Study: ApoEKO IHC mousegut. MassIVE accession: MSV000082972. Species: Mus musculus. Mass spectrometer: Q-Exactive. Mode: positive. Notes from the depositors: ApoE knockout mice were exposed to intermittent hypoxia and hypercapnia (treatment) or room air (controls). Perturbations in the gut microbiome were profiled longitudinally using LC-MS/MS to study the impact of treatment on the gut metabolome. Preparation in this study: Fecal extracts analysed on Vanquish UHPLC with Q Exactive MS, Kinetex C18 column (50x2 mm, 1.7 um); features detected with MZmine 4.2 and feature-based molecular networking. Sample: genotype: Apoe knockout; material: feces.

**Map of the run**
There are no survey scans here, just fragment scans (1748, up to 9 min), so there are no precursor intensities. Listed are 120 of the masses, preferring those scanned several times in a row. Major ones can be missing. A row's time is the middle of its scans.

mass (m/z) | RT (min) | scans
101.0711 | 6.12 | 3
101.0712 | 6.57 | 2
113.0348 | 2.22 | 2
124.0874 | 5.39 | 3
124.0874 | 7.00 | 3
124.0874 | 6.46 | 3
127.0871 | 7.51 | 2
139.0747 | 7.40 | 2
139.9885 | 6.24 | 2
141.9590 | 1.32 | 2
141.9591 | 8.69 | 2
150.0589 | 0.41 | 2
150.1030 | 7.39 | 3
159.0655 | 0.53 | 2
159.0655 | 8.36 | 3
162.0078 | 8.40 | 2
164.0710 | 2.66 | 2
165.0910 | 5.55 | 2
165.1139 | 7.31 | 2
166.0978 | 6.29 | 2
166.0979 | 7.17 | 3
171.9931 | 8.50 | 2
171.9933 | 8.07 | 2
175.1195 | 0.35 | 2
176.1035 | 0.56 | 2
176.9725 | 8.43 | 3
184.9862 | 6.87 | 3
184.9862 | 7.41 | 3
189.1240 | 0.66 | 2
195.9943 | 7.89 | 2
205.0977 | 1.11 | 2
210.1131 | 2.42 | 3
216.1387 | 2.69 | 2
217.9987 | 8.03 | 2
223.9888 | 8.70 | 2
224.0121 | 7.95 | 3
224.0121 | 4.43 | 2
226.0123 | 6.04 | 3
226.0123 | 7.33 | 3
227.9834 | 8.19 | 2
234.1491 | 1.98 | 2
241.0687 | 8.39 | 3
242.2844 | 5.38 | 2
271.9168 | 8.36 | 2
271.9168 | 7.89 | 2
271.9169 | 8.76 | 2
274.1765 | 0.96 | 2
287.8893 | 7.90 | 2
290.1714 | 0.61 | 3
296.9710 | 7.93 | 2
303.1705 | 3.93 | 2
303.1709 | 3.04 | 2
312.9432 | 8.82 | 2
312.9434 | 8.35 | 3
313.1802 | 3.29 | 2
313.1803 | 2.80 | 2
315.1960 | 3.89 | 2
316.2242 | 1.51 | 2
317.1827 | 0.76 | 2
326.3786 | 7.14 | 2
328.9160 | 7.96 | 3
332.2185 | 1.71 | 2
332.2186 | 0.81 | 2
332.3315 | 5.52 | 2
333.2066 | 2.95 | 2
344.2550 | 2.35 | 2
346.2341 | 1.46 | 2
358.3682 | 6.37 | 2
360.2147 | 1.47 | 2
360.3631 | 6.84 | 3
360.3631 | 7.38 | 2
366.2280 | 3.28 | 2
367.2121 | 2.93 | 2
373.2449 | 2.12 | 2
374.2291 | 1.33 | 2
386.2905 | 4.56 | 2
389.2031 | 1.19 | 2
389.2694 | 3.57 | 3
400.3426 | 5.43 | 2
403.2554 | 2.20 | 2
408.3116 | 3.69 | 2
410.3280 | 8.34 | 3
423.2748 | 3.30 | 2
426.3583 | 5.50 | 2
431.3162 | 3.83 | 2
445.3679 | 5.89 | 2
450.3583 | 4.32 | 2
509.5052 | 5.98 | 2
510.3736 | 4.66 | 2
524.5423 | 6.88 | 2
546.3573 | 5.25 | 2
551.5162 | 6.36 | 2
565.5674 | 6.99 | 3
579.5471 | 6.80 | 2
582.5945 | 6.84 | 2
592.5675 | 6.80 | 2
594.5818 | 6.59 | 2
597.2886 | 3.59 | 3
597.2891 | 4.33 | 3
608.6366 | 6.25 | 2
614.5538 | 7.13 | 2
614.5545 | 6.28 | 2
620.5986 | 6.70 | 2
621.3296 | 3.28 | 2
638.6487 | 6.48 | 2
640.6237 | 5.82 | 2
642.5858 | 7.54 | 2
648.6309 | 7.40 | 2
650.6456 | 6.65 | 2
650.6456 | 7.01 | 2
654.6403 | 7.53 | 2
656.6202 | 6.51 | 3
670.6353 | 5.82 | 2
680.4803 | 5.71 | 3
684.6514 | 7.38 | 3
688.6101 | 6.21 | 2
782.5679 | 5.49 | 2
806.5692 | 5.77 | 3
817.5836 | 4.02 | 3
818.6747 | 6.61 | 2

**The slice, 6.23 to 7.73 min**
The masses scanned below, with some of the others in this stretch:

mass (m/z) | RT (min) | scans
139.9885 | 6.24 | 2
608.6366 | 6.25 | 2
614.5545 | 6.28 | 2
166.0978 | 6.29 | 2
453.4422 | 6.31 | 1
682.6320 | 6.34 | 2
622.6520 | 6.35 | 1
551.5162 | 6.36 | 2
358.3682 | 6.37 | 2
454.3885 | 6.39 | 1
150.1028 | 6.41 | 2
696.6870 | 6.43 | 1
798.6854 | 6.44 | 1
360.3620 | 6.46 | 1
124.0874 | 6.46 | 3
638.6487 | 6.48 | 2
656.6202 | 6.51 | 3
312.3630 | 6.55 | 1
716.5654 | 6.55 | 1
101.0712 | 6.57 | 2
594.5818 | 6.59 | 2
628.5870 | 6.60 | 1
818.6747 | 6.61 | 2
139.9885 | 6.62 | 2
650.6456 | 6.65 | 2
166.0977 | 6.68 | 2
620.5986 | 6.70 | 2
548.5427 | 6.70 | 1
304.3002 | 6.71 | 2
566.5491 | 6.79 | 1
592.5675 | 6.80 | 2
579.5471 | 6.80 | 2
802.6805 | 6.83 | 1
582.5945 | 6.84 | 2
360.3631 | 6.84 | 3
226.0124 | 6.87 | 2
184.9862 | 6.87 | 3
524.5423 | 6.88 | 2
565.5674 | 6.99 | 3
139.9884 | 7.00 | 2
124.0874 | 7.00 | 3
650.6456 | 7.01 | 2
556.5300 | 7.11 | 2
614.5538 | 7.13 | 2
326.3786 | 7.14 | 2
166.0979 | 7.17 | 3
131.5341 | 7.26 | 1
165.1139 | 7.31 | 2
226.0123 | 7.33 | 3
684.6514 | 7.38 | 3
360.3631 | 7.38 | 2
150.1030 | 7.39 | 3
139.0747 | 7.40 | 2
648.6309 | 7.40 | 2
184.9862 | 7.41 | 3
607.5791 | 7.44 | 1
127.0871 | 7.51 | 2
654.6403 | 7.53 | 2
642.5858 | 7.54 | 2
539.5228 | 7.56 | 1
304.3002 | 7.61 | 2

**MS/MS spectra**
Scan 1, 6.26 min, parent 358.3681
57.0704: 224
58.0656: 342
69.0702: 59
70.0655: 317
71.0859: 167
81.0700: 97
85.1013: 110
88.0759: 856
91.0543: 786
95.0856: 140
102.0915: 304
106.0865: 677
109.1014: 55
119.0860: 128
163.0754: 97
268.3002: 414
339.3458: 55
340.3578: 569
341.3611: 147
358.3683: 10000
Composition C22H48NO2+; not identified further.
Peak assignments: 358.3683 C22H48NO2+ precursor | 340.3578 C22H46NO+ (H2O lost) | 268.3002 C18H38N+ (C4H10O2 lost) | 109.1014 C8H13+ | 106.0865 C4H12NO2+ | 102.0915 C5H12NO+ | 95.0856 C7H11+ | 88.0759 C4H10NO+ | 85.1013 C6H13+ | 81.0700 C6H9+ | 71.0859 C5H11+ | 70.0655 C4H8N+ | 69.0702 C5H9+ | 58.0656 C3H8N+ | 57.0704 C4H9+

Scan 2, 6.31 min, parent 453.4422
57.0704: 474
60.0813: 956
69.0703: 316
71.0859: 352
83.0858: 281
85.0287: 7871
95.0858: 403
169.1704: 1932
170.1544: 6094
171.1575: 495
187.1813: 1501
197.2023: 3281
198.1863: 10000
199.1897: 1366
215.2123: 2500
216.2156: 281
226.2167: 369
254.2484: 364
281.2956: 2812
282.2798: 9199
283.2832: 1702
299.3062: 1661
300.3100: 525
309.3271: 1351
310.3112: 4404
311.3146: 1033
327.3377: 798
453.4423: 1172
Ion C28H57N2O2+, likely [M+H]+ of C28H56N2O2; structure open.
Peak assignments: 453.4423 C28H57N2O2+ precursor | 327.3377 C20H43N2O+ (C8H14O lost) | 310.3112 C20H40NO+ (C8H17NO lost) | 309.3271 C20H41N2+ (C8H16O2 lost) | 299.3062 C18H39N2O+ (C10H18O lost) | 282.2798 C18H36NO+ (C10H21NO lost) | 281.2956 C18H37N2+ (C10H20O2 lost) | 215.2123 C12H27N2O+ | 198.1863 C12H24NO+ | 197.2023 C12H25N2+ | 187.1813 C10H23N2O+ | 170.1544 C10H20NO+ | 169.1704 C10H21N2+ | 95.0858 C7H11+ | 85.0287 C4H5O2+ | 60.0813 C3H10N+ | 57.0704 C4H9+
Candidates for C28H56N2O2 [M+H]+, with the chance of each: N-[2-(octanoylamino)ethyl]octadecanamide, CCCCCCCCCCCCCCCCCC(=O)NCCNC(=O)CCCCCCC (48%) | CCCCCCCCCCCCCCCC(=O)NCCNC(=O)CCCCCCCCC (in silico) (3%) | not listed (49%)

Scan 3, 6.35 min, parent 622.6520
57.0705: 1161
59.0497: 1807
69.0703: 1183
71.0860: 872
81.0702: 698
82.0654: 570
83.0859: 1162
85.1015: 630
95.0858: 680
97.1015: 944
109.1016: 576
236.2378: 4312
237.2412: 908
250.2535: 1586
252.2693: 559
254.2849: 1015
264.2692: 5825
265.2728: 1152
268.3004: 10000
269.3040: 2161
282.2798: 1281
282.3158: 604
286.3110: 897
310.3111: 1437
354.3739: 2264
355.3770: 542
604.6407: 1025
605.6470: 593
Ion C41H84NO2+; neutral C41H83NO2, RDBE 1; structure open.
Peak assignments: 604.6407 C41H82NO+ (H2O lost) | 354.3739 C23H48NO+ | 310.3111 C20H40NO+ | 286.3110 C18H40NO+ | 282.3158 C19H40N+ | 282.2798 C18H36NO+ | 268.3004 C18H38N+ | 264.2692 C18H34N+ | 254.2849 C17H36N+ | 252.2693 C17H34N+ | 250.2535 C17H32N+ | 236.2378 C16H30N+ | 109.1016 C8H13+ | 97.1015 C7H13+ | 95.0858 C7H11+ | 85.1015 C6H13+ | 83.0859 C6H11+ | 82.0654 C5H8N+ | 81.0702 C6H9+ | 71.0860 C5H11+ | 69.0703 C5H9+ | 59.0497 C3H7O+ | 57.0705 C4H9+

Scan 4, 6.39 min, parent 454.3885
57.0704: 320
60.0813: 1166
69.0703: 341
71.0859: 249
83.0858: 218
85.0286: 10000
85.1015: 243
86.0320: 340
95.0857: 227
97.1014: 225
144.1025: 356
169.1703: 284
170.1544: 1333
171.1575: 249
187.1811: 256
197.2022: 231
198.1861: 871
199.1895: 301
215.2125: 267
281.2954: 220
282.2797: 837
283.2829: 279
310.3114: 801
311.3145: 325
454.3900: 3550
acylcarnitine; CAR 20:1; C27H51NO4; [M+H]+.
Peak assignments: 454.3900 C27H52NO4+ precursor | 310.3114 C20H40NO+ (C7H12O3 lost) | 282.2797 C18H36NO+ (C9H16O3 lost) | 198.1861 C12H24NO+ | 170.1544 C10H20NO+ | 85.0286 C4H5O2+ | 60.0813 C3H10N+

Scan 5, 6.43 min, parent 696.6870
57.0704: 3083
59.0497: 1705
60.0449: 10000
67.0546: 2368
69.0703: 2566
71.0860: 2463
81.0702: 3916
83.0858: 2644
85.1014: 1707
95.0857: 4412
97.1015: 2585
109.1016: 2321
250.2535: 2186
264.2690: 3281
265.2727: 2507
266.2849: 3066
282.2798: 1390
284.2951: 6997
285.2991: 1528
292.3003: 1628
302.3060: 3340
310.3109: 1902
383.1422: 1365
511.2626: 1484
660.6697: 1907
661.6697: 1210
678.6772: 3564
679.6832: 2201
Ion C44H90NO4+, likely [M+H]+ of C44H89NO4; structure open. Likely class: Sphingolipids.
Peak assignments: 678.6772 C44H88NO3+ (H2O lost) | 660.6697 C44H86NO2+ (2 H2O lost) | 310.3109 C20H40NO+ | 302.3060 C18H40NO2+ | 292.3003 C20H38N+ | 284.2951 C18H38NO+ | 282.2798 C18H36NO+ | 266.2849 C18H36N+ | 264.2690 C18H34N+ | 250.2535 C17H32N+ | 109.1016 C8H13+ | 97.1015 C7H13+ | 95.0857 C7H11+ | 85.1014 C6H13+ | 83.0858 C6H11+ | 81.0702 C6H9+ | 71.0860 C5H11+ | 69.0703 C5H9+ | 67.0546 C5H7+ | 60.0449 C2H6NO+ | 59.0497 C3H7O+ | 57.0704 C4H9+

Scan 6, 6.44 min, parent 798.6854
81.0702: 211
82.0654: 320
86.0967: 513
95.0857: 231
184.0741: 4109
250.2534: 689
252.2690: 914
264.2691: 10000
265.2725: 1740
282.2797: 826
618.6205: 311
Lipid: HexCer 18:1;O2/23:0 (C47H91NO8, [M+H]+).
Peak assignments: 282.2797 C18H36NO+ | 264.2691 C18H34N+ | 252.2690 C17H34N+ | 250.2534 C17H32N+

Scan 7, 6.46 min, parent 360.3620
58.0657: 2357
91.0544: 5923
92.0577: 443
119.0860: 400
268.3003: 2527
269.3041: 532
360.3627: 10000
[M]+ of C25H46N: Cetalkonium, CCCCCCCCCCCCCCCC[N+](C)(C)Cc1ccccc1, or an isomer much like it. Likely class: Benzene and substituted derivatives.
Peak assignments: 360.3627 C25H46N+ precursor | 268.3003 C18H38N+ (C7H8 lost) | 119.0860 C9H11+ | 91.0544 C7H7+ | 58.0657 C3H8N+

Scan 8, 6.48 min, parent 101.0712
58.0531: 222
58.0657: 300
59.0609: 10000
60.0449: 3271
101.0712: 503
Composition C4H9N2O+; not identified further. Likely class: Carboxylic acids and derivatives.
Peak assignments: 101.0712 C4H9N2O+ precursor | 60.0449 C2H6NO+ (C2H3N lost) | 59.0609 C2H7N2+ (C2H2O lost)

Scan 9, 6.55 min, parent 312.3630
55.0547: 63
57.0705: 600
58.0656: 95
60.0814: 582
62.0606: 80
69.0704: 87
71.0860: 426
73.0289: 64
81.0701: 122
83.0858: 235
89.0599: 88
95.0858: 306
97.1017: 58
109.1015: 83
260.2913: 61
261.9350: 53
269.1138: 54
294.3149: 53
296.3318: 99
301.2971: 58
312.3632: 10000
Candidate ion formulas, none certain: C21H46N+ 0.85. Assuming C21H46N+: assigned ions: 296.3318 C20H42N+, 97.1017 C7H13+, 83.0858 C6H11+, 71.0860 C5H11+, 69.0704 C5H9+, 60.0814 C3H10N+, 58.0656 C3H8N+, 57.0705 C4H9+, 55.0547 C4H7+. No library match.

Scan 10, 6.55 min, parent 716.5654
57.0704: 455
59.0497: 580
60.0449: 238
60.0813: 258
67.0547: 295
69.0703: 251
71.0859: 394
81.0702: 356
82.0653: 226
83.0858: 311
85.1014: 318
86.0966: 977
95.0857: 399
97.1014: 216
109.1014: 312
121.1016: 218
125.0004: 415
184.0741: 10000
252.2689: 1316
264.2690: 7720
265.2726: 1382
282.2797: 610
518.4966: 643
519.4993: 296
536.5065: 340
By mass alone: 86.0966 C5H12N+, 59.0497 C3H7O+. Formula: undetermined. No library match.

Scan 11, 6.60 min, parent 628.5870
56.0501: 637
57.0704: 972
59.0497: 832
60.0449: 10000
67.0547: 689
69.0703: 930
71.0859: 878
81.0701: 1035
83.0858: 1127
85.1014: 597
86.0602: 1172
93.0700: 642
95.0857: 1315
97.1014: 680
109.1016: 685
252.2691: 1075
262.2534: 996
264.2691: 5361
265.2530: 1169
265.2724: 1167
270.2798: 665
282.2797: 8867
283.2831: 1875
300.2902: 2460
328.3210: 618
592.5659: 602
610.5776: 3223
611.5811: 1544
Composition C38H78NO5+; not identified further. Likely class: Sphingolipids.
Peak assignments: 610.5776 C38H76NO4+ (H2O lost) | 592.5659 C38H74NO3+ (2 H2O lost) | 328.3210 C20H42NO2+ | 300.2902 C18H38NO2+ | 282.2797 C18H36NO+ | 270.2798 C17H36NO+ | 265.2530 C18H33O+ | 264.2691 C18H34N+ | 262.2534 C18H32N+ | 252.2691 C17H34N+ | 109.1016 C8H13+ | 97.1014 C7H13+ | 95.0857 C7H11+ | 93.0700 C7H9+ | 86.0602 C4H8NO+ | 85.1014 C6H13+ | 83.0858 C6H11+ | 81.0701 C6H9+ | 71.0859 C5H11+ | 69.0703 C5H9+ | 67.0547 C5H7+ | 60.0449 C2H6NO+ | 59.0497 C3H7O+ | 57.0704 C4H9+ | 56.0501 C3H6N+

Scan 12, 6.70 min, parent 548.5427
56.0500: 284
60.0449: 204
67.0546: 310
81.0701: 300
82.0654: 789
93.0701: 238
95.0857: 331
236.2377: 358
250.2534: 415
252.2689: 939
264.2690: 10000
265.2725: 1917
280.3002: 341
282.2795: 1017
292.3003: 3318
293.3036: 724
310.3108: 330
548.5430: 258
Cer 36:1;O2, C36H71NO3, [M+H-H2O]+; ceramide by its class-specific fragments.
Peak assignments: 548.5430 C36H70NO2+ precursor | 292.3003 C20H38N+ | 282.2795 C18H36NO+ | 264.2690 C18H34N+ | 252.2689 C17H34N+ | 250.2534 C17H32N+ | 82.0654 C5H8N+

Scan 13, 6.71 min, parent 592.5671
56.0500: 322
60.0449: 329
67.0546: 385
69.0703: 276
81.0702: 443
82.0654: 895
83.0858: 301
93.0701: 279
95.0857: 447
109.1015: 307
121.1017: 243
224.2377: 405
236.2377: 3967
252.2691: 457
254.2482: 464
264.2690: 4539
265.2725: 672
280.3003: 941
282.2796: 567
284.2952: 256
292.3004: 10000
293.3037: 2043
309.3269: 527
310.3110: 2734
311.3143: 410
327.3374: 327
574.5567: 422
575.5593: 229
Fragments are those of a ceramide. Mass fits Cer 38:2;O2, C38H73NO3, as [M+H]+.
Peak assignments: 574.5567 C38H72NO2+ (H2O lost) | 310.3110 C20H40NO+ | 292.3004 C20H38N+ | 282.2796 C18H36NO+ | 280.3003 C19H38N+ | 264.2690 C18H34N+ | 254.2482 C16H32NO+ | 252.2691 C17H34N+ | 236.2377 C16H30N+ | 224.2377 C15H30N+ | 95.0857 C7H11+ | 82.0654 C5H8N+ | 81.0702 C6H9+

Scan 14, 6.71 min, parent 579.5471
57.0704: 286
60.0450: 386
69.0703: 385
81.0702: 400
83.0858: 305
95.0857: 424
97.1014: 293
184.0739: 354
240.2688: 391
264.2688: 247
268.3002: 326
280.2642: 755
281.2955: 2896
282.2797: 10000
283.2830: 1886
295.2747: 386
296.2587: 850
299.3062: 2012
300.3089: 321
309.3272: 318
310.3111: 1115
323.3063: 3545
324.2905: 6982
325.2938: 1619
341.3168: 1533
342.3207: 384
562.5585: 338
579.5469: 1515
Ion C36H71N2O3+, likely [M+H]+ of C36H70N2O3; structure open.
Peak assignments: 579.5469 C36H71N2O3+ precursor | 341.3168 C20H41N2O2+ | 324.2905 C20H38NO2+ | 323.3063 C20H39N2O+ | 310.3111 C20H40NO+ | 299.3062 C18H39N2O+ | 296.2587 C18H34NO2+ | 282.2797 C18H36NO+ | 281.2955 C18H37N2+ | 280.2642 C18H34NO+ | 95.0857 C7H11+
Candidates for C36H70N2O3 [M+H]+, with the chance of each: CCCCCCCCCCCCCCCC(=O)NCCN(C(C)=O)C(=O)CCCCCCCCCCCCCCC (in silico) (13%) | CCCCCCCCCCCCCCCC(=O)N(CCNC(C)=O)C(=O)CCCCCCCCCCCCCCC (in silico) (3%) | not listed (84%)

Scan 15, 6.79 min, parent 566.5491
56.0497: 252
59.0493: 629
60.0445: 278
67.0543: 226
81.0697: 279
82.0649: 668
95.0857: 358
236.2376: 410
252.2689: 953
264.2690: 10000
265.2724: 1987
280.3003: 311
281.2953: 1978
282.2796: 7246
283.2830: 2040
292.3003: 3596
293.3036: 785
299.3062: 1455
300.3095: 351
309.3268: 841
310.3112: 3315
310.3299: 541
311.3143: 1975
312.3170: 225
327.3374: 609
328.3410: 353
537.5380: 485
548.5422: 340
Lipid: Cer 36:1;O2 (C36H71NO3, [M+H]+). Only the total of carbons and double bonds is known.
Peak assignments: 310.3112 C20H40NO+ | 292.3003 C20H38N+ | 282.2796 C18H36NO+ | 264.2690 C18H34N+ | 252.2689 C17H34N+ | 236.2376 C16H30N+ | 82.0649 C5H8N+ | 59.0493 C3H7O+

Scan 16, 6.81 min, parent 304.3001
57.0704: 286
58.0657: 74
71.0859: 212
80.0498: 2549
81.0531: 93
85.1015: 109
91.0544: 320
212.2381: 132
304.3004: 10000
Composition C21H38N+; not identified further.
Peak assignments: 304.3004 C21H38N+ precursor | 212.2381 C14H30N+ (C7H8 lost) | 91.0544 C7H7+ | 85.1015 C6H13+ | 80.0498 C5H6N+ | 71.0859 C5H11+ | 57.0704 C4H9+

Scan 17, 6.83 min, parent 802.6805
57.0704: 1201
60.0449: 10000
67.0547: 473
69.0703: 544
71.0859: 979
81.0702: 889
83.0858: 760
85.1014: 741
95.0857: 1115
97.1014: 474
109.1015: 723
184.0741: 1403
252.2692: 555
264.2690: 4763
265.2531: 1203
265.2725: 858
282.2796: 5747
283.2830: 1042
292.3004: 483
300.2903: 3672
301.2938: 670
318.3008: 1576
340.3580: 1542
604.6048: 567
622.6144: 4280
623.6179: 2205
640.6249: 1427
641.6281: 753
Ion C46H92NO9+, likely [M+H]+ of C46H91NO9; structure open. Likely class: Fatty Acyls.
Peak assignments: 640.6249 C40H82NO4+ (C6H10O5 lost) | 622.6144 C40H80NO3+ (C6H12O6 lost) | 604.6048 C40H78NO2+ (C6H14O7 lost) | 340.3580 C22H46NO+ | 318.3008 C18H40NO3+ | 300.2903 C18H38NO2+ | 292.3004 C20H38N+ | 282.2796 C18H36NO+ | 265.2531 C18H33O+ | 264.2690 C18H34N+ | 252.2692 C17H34N+ | 109.1015 C8H13+ | 97.1014 C7H13+ | 95.0857 C7H11+ | 85.1014 C6H13+ | 83.0858 C6H11+ | 81.0702 C6H9+ | 71.0859 C5H11+ | 69.0703 C5H9+ | 67.0547 C5H7+ | 60.0449 C2H6NO+ | 57.0704 C4H9+

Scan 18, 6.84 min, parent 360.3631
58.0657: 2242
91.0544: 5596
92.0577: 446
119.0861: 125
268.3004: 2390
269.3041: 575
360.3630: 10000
Composition C25H46N+; not identified further.
Peak assignments: 360.3630 C25H46N+ precursor | 268.3004 C18H38N+ (C7H8 lost) | 91.0544 C7H7+ | 58.0657 C3H8N+

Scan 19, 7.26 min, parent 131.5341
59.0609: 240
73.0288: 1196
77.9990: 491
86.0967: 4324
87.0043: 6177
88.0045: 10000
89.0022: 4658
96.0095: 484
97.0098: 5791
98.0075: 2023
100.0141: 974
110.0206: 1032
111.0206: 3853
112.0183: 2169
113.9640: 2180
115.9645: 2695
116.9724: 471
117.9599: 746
Formula: undetermined. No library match.

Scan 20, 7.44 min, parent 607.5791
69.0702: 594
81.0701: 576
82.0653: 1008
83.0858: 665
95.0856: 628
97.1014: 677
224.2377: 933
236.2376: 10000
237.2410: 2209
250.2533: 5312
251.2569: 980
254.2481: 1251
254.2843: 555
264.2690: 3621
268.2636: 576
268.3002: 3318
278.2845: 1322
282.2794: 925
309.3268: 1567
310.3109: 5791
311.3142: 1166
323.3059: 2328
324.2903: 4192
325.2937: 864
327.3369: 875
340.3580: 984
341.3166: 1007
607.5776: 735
A weak lead: Cer 38:3;O2, C38H71NO3, [M+NH4]+.
Peak assignments: 607.5776 C38H75N2O3+ precursor | 341.3166 C20H41N2O2+ | 340.3580 C22H46NO+ | 327.3369 C20H43N2O+ | 324.2903 C20H38NO2+ | 323.3059 C20H39N2O+ | 310.3109 C20H40NO+ | 309.3268 C20H41N2+ | 282.2794 C18H36NO+ | 278.2845 C19H36N+ | 268.3002 C18H38N+ | 268.2636 C17H34NO+ | 264.2690 C18H34N+ | 254.2843 C17H36N+ | 254.2481 C16H32NO+ | 250.2533 C17H32N+ | 236.2376 C16H30N+ | 224.2377 C15H30N+ | 97.1014 C7H13+ | 95.0856 C7H11+ | 83.0858 C6H11+ | 82.0653 C5H8N+ | 81.0701 C6H9+ | 69.0702 C5H9+

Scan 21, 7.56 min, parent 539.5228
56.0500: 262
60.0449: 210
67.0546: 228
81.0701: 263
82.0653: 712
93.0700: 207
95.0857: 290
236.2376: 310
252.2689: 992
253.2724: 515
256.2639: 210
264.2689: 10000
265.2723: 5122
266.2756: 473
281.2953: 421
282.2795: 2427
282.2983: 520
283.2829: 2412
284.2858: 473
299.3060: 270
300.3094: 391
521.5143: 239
A weak lead: Cer 34:1;O2, C34H67NO3, [M+H]+. What was isolated is the M+1 isotope of that ion.

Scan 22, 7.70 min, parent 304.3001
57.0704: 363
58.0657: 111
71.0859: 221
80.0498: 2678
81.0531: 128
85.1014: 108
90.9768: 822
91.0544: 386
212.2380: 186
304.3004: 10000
Tentatively Benzododecinium, CCCCCCCCCCCC[N+](C)(C)Cc1ccccc1 or a related isomer (C21H38N, [M]+).
Peak assignments: 304.3004 C21H38N+ precursor | 212.2380 C14H30N+ (C7H8 lost) | 91.0544 C7H7+ | 85.1014 C6H13+ | 80.0498 C5H6N+ | 71.0859 C5H11+ | 58.0657 C3H8N+ | 57.0704 C4H9+

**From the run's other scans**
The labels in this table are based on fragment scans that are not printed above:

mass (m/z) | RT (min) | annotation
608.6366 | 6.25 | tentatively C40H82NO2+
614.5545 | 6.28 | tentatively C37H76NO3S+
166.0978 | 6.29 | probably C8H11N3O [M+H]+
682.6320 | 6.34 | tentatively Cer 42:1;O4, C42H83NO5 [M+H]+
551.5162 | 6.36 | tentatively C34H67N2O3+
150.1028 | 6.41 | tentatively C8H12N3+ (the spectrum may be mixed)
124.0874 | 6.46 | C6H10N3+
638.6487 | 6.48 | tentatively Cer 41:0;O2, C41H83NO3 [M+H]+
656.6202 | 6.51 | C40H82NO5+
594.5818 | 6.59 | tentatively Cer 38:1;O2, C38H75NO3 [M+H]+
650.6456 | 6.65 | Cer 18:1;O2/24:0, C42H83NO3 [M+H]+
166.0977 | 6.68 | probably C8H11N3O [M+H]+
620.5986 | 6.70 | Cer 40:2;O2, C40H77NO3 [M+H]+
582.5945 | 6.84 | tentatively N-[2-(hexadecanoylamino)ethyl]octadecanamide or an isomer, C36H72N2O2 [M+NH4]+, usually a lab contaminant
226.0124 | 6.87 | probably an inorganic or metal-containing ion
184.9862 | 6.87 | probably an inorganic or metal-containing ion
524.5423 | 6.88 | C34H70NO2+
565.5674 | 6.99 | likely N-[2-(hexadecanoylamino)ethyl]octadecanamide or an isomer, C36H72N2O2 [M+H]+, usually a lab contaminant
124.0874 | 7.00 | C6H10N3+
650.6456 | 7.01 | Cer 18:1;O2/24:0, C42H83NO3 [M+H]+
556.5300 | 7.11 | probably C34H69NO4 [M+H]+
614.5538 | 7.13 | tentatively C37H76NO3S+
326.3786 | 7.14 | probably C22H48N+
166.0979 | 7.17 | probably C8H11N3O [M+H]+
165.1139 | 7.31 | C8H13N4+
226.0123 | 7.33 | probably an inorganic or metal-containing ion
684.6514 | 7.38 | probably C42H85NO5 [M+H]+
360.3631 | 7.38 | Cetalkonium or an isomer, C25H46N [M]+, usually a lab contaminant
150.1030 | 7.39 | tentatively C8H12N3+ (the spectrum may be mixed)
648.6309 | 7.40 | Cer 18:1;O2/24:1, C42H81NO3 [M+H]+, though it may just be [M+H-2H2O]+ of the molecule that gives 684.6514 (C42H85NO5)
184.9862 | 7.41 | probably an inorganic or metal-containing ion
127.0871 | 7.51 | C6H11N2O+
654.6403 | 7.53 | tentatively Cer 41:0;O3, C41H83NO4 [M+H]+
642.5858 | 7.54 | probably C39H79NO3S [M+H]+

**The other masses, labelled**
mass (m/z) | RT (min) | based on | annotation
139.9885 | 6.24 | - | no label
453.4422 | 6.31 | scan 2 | probably C28H56N2O2 [M+H]+
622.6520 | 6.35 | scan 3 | C41H84NO2+
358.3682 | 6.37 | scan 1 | C22H48NO2+
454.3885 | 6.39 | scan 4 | CAR 20:1, C27H51NO4 [M+H]+
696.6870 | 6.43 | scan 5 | probably C44H89NO4 [M+H]+
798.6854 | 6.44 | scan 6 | HexCer 18:1;O2/23:0, C47H91NO8 [M+H]+
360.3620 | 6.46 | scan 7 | Cetalkonium or an isomer, C25H46N [M]+, usually a lab contaminant
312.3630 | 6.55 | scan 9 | no label
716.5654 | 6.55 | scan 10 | no label
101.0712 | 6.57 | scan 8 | C4H9N2O+
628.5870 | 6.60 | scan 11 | C38H78NO5+
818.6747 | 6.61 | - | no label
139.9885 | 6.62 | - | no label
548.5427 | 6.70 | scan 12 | Cer 36:1;O2, C36H71NO3 [M+H-H2O]+
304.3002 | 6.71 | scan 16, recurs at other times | C21H38N+ (perhaps background, or a peak's tail)
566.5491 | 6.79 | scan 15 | Cer 36:1;O2, C36H71NO3 [M+H]+
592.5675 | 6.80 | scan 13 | Cer 38:2;O2, C38H73NO3 [M+H]+
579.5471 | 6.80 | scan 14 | probably C36H70N2O3 [M+H]+
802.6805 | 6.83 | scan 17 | probably C46H91NO9 [M+H]+
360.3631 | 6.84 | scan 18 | C25H46N+
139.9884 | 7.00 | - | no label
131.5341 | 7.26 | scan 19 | no label
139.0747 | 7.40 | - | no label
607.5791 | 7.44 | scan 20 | tentatively Cer 38:3;O2, C38H71NO3 [M+NH4]+
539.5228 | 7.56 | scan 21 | perhaps an isotope peak of C34H68NO3+
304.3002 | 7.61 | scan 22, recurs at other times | tentatively Benzododecinium or an isomer, C21H38N [M]+, usually a lab contaminant (perhaps background, or a peak's tail)